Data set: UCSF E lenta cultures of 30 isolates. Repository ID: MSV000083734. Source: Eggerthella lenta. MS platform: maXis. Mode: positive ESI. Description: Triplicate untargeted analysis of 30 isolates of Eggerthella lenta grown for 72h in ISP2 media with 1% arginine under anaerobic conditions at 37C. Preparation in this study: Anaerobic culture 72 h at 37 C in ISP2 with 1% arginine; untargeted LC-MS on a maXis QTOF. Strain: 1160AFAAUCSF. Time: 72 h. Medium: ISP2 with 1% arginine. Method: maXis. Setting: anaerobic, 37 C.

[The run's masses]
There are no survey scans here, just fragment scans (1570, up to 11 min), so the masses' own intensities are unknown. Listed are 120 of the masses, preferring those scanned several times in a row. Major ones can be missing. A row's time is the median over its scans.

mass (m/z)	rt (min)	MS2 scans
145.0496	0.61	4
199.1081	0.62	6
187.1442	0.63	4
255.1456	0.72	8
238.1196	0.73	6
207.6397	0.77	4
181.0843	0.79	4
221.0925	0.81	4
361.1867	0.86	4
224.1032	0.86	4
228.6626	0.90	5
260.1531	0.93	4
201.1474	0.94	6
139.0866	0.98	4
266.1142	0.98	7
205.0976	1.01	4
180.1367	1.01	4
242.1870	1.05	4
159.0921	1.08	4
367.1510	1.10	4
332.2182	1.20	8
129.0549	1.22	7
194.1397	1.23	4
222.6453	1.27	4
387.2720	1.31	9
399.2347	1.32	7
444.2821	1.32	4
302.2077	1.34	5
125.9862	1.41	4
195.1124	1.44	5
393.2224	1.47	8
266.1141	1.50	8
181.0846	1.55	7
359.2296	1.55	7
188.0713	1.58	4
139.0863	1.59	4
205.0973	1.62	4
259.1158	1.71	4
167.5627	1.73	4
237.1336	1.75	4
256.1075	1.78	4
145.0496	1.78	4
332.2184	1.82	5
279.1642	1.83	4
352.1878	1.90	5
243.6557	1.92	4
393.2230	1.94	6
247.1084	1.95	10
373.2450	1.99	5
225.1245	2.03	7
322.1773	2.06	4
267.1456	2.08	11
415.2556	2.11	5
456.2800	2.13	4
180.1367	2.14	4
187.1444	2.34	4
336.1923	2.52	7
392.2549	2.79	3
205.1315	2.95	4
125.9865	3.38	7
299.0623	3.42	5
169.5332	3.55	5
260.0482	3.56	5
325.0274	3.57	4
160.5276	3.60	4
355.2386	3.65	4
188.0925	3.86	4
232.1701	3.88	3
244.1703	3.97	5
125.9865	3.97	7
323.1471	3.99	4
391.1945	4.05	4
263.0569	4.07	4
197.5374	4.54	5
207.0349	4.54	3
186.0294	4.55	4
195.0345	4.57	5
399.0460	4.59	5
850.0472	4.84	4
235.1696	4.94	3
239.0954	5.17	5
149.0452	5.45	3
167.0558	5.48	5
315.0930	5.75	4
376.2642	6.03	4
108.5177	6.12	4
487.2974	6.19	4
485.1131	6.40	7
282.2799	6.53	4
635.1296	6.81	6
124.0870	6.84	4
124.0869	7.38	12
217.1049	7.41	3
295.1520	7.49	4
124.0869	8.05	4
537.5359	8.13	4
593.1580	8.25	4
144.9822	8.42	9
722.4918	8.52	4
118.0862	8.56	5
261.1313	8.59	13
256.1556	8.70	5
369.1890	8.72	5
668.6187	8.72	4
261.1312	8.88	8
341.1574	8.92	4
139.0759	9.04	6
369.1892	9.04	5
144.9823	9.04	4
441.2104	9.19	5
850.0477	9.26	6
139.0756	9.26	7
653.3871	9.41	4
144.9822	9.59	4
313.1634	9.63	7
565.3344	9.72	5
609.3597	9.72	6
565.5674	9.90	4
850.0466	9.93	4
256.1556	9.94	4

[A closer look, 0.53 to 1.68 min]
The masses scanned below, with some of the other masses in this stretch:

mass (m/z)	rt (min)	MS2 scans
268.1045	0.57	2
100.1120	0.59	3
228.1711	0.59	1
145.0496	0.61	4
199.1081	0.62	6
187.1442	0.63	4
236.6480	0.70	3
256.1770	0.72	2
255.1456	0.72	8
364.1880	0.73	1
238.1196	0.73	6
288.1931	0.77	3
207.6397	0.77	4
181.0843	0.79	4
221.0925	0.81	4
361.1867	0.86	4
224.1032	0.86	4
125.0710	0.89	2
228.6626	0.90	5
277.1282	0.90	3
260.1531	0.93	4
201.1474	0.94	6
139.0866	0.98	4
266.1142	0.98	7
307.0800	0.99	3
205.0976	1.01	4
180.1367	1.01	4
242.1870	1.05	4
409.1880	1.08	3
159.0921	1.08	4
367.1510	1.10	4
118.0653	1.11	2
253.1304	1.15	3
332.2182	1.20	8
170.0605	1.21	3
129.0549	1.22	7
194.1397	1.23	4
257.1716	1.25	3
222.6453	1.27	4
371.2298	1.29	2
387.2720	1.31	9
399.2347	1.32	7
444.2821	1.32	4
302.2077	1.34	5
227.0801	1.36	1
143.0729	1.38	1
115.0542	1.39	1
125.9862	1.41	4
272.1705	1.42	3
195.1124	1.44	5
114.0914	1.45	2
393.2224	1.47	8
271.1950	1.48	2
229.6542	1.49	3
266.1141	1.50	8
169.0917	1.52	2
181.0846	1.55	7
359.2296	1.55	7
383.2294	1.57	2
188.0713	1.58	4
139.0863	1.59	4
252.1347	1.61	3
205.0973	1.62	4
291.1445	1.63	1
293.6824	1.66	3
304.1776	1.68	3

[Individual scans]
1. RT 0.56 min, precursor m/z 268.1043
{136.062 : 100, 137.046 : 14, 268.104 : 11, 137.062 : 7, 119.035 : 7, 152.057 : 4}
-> Best structure, with high confidence: Adenosine, Nc1ncnc2c1ncn2C1OC(CO)C(O)C1O (C10H13N5O4, [M+H]+). Confidence 0.92. Class: Purine nucleosides.
Peak formulas, by exact mass:
136.062 C5H6N5+ protonated adenine
137.046 C5H5N4O+
268.104 C10H14N5O4+ (precursor)
Structure candidates for C10H13N5O4 [M+H]+, most likely first:
Adenosine, Nc1ncnc2c1ncn2C1OC(CO)C(O)C1O: 0.92
other: 0.08

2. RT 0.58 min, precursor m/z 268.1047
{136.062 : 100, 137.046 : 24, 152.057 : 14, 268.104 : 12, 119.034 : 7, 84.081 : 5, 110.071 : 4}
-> [M+H]+ of C10H13N5O4, probably Adenosine, Nc1ncnc2c1ncn2C1OC(CO)C(O)C1O. Confidence 0.78. Class: Purine nucleosides.
Peak formulas, by exact mass:
84.081 C5H10N+
136.062 C5H6N5+ protonated adenine
137.046 C5H5N4O+
152.057 C5H6N5O+
268.104 C10H14N5O4+ (precursor)
Structure candidates for C10H13N5O4 [M+H]+, most likely first:
Adenosine, Nc1ncnc2c1ncn2C1OC(CO)C(O)C1O: 0.78
other: 0.22

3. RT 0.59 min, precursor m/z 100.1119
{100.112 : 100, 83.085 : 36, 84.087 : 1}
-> Composition C6H14N+; not identified further. Confidence 1.00.
Peak formulas, by exact mass:
83.085 C6H11+
100.112 C6H14N+ (precursor)

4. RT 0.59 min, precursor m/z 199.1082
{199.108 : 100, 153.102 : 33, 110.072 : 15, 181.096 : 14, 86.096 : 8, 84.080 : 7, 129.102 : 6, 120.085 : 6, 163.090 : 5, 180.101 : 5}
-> Composition C9H15N2O3+; not identified further. A better scan would help confirm this.

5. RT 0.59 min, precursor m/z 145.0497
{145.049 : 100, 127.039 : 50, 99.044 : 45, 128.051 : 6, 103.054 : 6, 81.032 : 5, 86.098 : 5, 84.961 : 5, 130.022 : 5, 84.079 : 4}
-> Losses from the precursor: H2O to 127.039, CH2O2 to 99.044. Low-mass fragments fit 103.054 C8H7+. Formula: undetermined. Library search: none.

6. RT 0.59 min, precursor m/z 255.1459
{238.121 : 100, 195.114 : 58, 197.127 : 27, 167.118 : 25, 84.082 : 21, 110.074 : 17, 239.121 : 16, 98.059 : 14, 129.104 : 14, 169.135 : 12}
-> Tentative composition C11H19N4O3+. Confidence 0.58.
Peak formulas, by exact mass:
84.082 C5H10N+
167.118 C9H15N2O+
169.135 C9H17N2O+
195.114 C10H15N2O2+

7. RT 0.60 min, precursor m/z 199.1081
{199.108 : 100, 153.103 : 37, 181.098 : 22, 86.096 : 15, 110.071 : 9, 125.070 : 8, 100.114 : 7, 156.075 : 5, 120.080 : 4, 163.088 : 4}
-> Ion C9H15N2O3+, likely [M+H]+ of C9H14N2O3; structure open. Confidence 0.74.
Peak formulas, by exact mass:
86.096 C5H12N+
153.103 C8H13N2O+
163.088 C9H11N2O+
181.098 C9H13N2O2+
199.108 C9H15N2O3+ (precursor)

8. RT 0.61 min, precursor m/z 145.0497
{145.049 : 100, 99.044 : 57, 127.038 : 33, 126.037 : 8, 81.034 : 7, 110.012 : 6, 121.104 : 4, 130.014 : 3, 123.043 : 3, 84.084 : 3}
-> Composition C6H9O4+; not identified further. A better scan would help confirm this. Confidence 0.98.
Peak formulas, by exact mass:
81.034 C5H5O+
99.044 C5H7O2+
127.038 C6H7O3+
145.049 C6H9O4+ (precursor)

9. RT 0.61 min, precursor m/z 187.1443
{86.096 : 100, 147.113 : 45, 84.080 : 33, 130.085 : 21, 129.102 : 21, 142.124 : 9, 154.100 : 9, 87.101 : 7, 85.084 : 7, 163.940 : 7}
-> Ion C9H19N2O2+, likely [M+H]+ of C9H18N2O2; structure open. A better scan would help confirm this. Confidence 0.76.
Peak formulas, by exact mass:
86.096 C5H12N+
129.102 C6H13N2O+
142.124 C8H16NO+
147.113 C6H15N2O2+

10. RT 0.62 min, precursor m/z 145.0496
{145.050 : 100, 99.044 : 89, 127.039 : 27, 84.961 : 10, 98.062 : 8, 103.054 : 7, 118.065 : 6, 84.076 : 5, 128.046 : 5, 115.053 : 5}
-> Composition C6H9O4+; not identified further. A better scan would help confirm this. Confidence 0.97.
Peak formulas, by exact mass:
99.044 C5H7O2+
127.039 C6H7O3+
145.050 C6H9O4+ (precursor)

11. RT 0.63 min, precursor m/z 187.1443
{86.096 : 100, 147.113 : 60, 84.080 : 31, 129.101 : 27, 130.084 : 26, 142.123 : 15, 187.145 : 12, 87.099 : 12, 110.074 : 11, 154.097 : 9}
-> Ion C9H19N2O2+, likely [M+H]+ of C9H18N2O2; structure open. A better scan would help confirm this. Confidence 0.76.
Peak formulas, by exact mass:
84.080 C5H10N+
86.096 C5H12N+
142.123 C8H16NO+
147.113 C6H15N2O2+
187.145 C9H19N2O2+ (precursor)

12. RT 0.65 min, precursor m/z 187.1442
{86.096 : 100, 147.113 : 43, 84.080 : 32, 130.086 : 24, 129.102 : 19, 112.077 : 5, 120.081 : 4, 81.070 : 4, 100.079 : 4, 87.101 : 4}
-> Ion C9H19N2O2+, likely [M+H]+ of C9H18N2O2; structure open. Confidence 0.77.
Peak formulas, by exact mass:
81.070 C6H9+
86.096 C5H12N+
120.081 C8H10N+
129.102 C6H13N2O+
130.086 C6H12NO2+
147.113 C6H15N2O2+

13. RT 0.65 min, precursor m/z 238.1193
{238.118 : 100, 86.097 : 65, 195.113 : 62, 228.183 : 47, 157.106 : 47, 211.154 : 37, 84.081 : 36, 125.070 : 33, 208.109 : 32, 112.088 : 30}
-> Losses from the precursor: CH2O to 208.109, HNCO to 195.113. Low-mass fragments fit 86.097 C5H12N+, 84.081 C5H10N+. Formula: undetermined. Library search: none.

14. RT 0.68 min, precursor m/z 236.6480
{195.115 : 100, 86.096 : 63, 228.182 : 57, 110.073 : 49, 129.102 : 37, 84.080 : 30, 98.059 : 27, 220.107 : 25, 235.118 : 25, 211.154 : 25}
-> Formula: undetermined. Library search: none.

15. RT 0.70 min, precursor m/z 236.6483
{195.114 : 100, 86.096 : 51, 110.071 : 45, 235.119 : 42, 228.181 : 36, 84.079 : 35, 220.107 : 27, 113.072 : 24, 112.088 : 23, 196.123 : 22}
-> Formula: undetermined. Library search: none.

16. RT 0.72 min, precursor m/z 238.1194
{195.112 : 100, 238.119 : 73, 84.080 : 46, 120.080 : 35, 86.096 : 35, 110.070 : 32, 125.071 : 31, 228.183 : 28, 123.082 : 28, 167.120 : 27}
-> Tentative composition C11H16N3O3+. A better scan would help confirm this.

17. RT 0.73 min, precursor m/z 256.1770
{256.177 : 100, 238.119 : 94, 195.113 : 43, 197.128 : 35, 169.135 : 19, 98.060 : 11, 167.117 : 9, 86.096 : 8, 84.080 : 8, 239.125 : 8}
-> Ion C11H22N5O2+, likely [M+H]+ of C11H21N5O2; structure open. Confidence 0.75.
Peak formulas, by exact mass:
84.080 C5H10N+
86.096 C5H12N+
98.060 C5H8NO+
167.117 C9H15N2O+
169.135 C9H17N2O+
195.113 C10H15N2O2+
197.128 C10H17N2O2+
256.177 C11H22N5O2+ (precursor)
Structure candidates for C11H21N5O2 [M+H]+, most likely first:
CC(C)C1NC(=O)C(CCCNC(=N)N)NC1=O (in silico): 0.17
other: 0.83

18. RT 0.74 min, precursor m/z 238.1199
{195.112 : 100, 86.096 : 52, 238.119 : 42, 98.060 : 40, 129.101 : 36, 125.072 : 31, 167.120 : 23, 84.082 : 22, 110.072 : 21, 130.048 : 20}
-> Tentative composition C11H16N3O3+. A better scan would help confirm this. Confidence 0.77.
Peak formulas, by exact mass:
84.082 C5H10N+
86.096 C5H12N+
98.060 C5H8NO+
110.072 C5H8N3+
125.072 C6H9N2O+
195.112 C10H15N2O2+
238.119 C11H16N3O3+ (precursor)

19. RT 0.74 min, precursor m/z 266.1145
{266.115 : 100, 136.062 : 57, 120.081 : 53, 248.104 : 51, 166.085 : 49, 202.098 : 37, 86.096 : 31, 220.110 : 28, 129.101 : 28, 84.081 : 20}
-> Ion C12H16N3O4+, likely [M+H]+ of C12H15N3O4; structure open. A better scan would help confirm this. Confidence 0.83.
Peak formulas, by exact mass:
84.081 C5H10N+
86.096 C5H12N+
120.081 C8H10N+
136.062 C4H10NO4+
202.098 C11H12N3O+
220.110 C11H14N3O2+
248.104 C12H14N3O3+
266.115 C12H16N3O4+ (precursor)

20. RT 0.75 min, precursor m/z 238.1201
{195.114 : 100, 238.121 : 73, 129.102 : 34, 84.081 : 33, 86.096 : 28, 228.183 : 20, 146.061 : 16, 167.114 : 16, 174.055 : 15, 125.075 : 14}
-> Tentative composition C11H16N3O3+. A better scan would help confirm this. Confidence 0.75.
Peak formulas, by exact mass:
84.081 C5H10N+
86.096 C5H12N+
129.102 C6H13N2O+
146.061 C9H8NO+
174.055 C10H8NO2+
195.114 C10H15N2O2+
238.121 C11H16N3O3+ (precursor)

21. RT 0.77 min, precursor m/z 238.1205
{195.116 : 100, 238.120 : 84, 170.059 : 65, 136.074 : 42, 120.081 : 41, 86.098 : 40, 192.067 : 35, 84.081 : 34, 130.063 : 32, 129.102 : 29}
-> Tentative composition C11H16N3O3+. A better scan would help confirm this.

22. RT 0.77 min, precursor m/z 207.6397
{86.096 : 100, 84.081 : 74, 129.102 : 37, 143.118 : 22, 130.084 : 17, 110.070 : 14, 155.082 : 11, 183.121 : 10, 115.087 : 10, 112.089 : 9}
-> Formula: undetermined. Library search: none.

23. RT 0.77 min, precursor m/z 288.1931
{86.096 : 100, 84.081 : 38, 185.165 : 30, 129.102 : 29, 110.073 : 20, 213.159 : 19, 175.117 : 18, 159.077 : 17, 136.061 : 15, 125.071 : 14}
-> Tentative composition C13H26N3O4+. Confidence 0.73.
Peak formulas, by exact mass:
84.081 C5H10N+
86.096 C5H12N+
125.071 C6H9N2O+
129.102 C6H13N2O+
136.061 C4H10NO4+
159.077 C6H11N2O3+
185.165 C10H21N2O+
213.159 C11H21N2O2+

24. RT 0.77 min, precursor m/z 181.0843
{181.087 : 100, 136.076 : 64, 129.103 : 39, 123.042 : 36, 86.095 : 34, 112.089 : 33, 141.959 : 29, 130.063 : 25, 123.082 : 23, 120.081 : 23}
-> Low-mass fragments fit 136.076 C8H10NO+. Formula: undetermined. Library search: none.

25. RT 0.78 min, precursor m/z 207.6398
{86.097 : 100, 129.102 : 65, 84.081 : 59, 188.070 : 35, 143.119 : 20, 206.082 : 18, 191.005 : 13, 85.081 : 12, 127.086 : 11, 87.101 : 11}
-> Formula: undetermined. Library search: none.

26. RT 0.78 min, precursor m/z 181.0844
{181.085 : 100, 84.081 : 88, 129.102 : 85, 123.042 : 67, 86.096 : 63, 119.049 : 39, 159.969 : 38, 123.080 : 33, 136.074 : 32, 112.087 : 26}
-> Low-mass fragments fit 112.087 C5H10N3+. Formula: undetermined. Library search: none.

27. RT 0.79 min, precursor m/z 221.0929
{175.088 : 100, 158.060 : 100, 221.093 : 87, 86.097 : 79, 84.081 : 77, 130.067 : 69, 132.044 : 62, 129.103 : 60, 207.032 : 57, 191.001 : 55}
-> Ion C11H13N2O3+, likely [M+H]+ of C11H12N2O3; structure open.

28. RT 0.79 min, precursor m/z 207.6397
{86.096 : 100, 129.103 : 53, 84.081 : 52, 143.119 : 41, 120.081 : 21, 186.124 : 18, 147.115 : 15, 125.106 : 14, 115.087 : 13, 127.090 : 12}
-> Formula: undetermined. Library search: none.

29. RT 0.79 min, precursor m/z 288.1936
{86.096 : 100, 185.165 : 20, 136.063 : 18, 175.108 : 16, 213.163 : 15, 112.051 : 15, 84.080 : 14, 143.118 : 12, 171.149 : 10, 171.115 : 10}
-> Ion C13H26N3O4+, likely [M+H]+ of C13H25N3O4; structure open. Confidence 0.70.
Peak formulas, by exact mass:
84.080 C5H10N+
86.096 C5H12N+
112.051 C4H6N3O+
136.063 C7H8N2O+•
143.118 C7H15N2O+
171.149 C9H19N2O+
175.108 C7H15N2O3+
185.165 C10H21N2O+

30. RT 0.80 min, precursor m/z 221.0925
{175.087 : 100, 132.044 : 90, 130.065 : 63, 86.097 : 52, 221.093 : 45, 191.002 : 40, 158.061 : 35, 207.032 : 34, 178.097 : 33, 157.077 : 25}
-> Ion C11H13N2O3+, likely [M+H]+ of C11H12N2O3; structure open. Confidence 0.84.
Peak formulas, by exact mass:
130.065 C9H8N+
132.044 C8H6NO+
157.077 C10H9N2+
158.061 C10H8NO+
175.087 C10H11N2O+
221.093 C11H13N2O3+ (precursor)
Structure candidates for C11H12N2O3 [M+H]+, most likely first:
Oxindolylalanine, NC(CC1C(=O)Nc2ccccc21)C(=O)O: 0.43
other: 0.57

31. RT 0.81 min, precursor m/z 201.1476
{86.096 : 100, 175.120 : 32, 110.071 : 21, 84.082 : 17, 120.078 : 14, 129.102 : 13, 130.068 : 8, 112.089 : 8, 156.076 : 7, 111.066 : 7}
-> Formula: undetermined. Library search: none.

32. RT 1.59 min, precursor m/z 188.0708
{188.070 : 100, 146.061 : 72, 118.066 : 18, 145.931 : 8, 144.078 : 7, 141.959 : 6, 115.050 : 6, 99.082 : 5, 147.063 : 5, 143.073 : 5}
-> Composition C11H10NO2+; not identified further. Confidence 0.99.
Peak formulas, by exact mass:
118.066 C8H8N+
146.061 C9H8NO+
188.070 C11H10NO2+ (precursor)

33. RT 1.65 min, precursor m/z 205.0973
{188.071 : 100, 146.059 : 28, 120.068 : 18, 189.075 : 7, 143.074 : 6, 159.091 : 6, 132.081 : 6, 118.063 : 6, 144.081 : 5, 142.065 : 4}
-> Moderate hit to Tryptophan, NC(Cc1c[nH]c2ccccc12)C(=O)O; C11H12N2O2 as [M+H]+. The formula is firmer than the structure. Ambiguous: O=C(O)CNCc1c[nH]c2ccccc12 fits too.
Peak formulas, by exact mass:
132.081 C9H10N+
142.065 C10H8N+
144.081 C10H10N+
146.059 C9H8NO+
159.091 C10H11N2+
188.071 C11H10NO2+

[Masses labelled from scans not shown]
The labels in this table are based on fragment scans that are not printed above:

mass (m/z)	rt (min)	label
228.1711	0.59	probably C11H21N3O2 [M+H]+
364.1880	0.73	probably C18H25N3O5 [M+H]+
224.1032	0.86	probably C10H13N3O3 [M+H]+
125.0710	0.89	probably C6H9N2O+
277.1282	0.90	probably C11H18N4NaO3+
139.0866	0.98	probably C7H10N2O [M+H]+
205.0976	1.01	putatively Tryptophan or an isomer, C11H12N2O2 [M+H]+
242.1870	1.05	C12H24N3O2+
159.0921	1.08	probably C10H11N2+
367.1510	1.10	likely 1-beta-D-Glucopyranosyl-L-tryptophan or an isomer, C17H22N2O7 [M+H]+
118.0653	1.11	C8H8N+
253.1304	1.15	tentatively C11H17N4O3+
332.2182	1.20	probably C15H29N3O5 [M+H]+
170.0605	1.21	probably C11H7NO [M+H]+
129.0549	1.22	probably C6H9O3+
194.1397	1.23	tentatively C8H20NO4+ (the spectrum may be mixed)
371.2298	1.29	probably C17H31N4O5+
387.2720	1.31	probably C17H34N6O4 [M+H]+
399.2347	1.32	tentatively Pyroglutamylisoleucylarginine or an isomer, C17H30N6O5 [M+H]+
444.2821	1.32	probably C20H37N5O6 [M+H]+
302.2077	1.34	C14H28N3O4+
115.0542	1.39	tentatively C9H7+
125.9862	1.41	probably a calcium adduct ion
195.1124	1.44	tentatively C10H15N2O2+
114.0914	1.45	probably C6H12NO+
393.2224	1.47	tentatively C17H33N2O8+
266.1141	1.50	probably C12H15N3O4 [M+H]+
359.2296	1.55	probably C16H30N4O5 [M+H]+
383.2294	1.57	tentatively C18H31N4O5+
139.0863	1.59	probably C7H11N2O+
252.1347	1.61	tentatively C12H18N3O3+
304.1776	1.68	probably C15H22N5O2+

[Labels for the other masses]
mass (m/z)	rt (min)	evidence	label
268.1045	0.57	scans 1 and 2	Adenosine, C10H13N5O4 [M+H]+
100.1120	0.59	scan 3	C6H14N+
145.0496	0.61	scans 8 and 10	probably C6H9O4+
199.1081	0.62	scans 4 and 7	probably C9H14N2O3 [M+H]+
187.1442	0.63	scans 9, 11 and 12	probably C9H18N2O2 [M+H]+
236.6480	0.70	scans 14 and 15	unknown
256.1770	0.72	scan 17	probably C11H21N5O2 [M+H]+
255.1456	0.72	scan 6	tentatively C11H19N4O3+
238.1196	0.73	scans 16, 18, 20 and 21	tentatively C11H16N3O3+
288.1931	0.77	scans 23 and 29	probably C13H25N3O4 [M+H]+
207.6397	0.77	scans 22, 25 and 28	unknown
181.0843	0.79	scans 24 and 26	unknown
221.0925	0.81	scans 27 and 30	probably C11H12N2O3 [M+H]+
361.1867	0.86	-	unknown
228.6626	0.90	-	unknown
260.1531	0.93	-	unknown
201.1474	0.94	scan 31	unknown
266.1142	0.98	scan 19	probably C12H15N3O4 [M+H]+
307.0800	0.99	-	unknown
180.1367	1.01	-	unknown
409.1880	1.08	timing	probably [2M+H]+ of the molecule that gives 205.0976 (putatively Tryptophan or an isomer)
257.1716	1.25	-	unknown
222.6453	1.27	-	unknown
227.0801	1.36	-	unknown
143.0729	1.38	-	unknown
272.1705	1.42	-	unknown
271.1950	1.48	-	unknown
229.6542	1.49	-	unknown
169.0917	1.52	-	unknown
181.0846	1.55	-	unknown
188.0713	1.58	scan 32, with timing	probably [M+H-NH3]+ of the molecule that gives 205.0973 (tentatively Tryptophan or an isomer)
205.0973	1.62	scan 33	tentatively Tryptophan or an isomer, C11H12N2O2 [M+H]+
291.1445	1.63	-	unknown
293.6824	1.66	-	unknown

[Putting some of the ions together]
- At 1.01 min, 2 masses probably come from one molecule, putatively Tryptophan or an isomer (C11H12N2O2): 205.0976 [M+H]+ and 409.1880 [2M+H]+.
- At 1.62 min, 2 masses probably come from one molecule, tentatively Tryptophan or an isomer (C11H12N2O2): 205.0973 [M+H]+ and 188.0713 [M+H-NH3]+.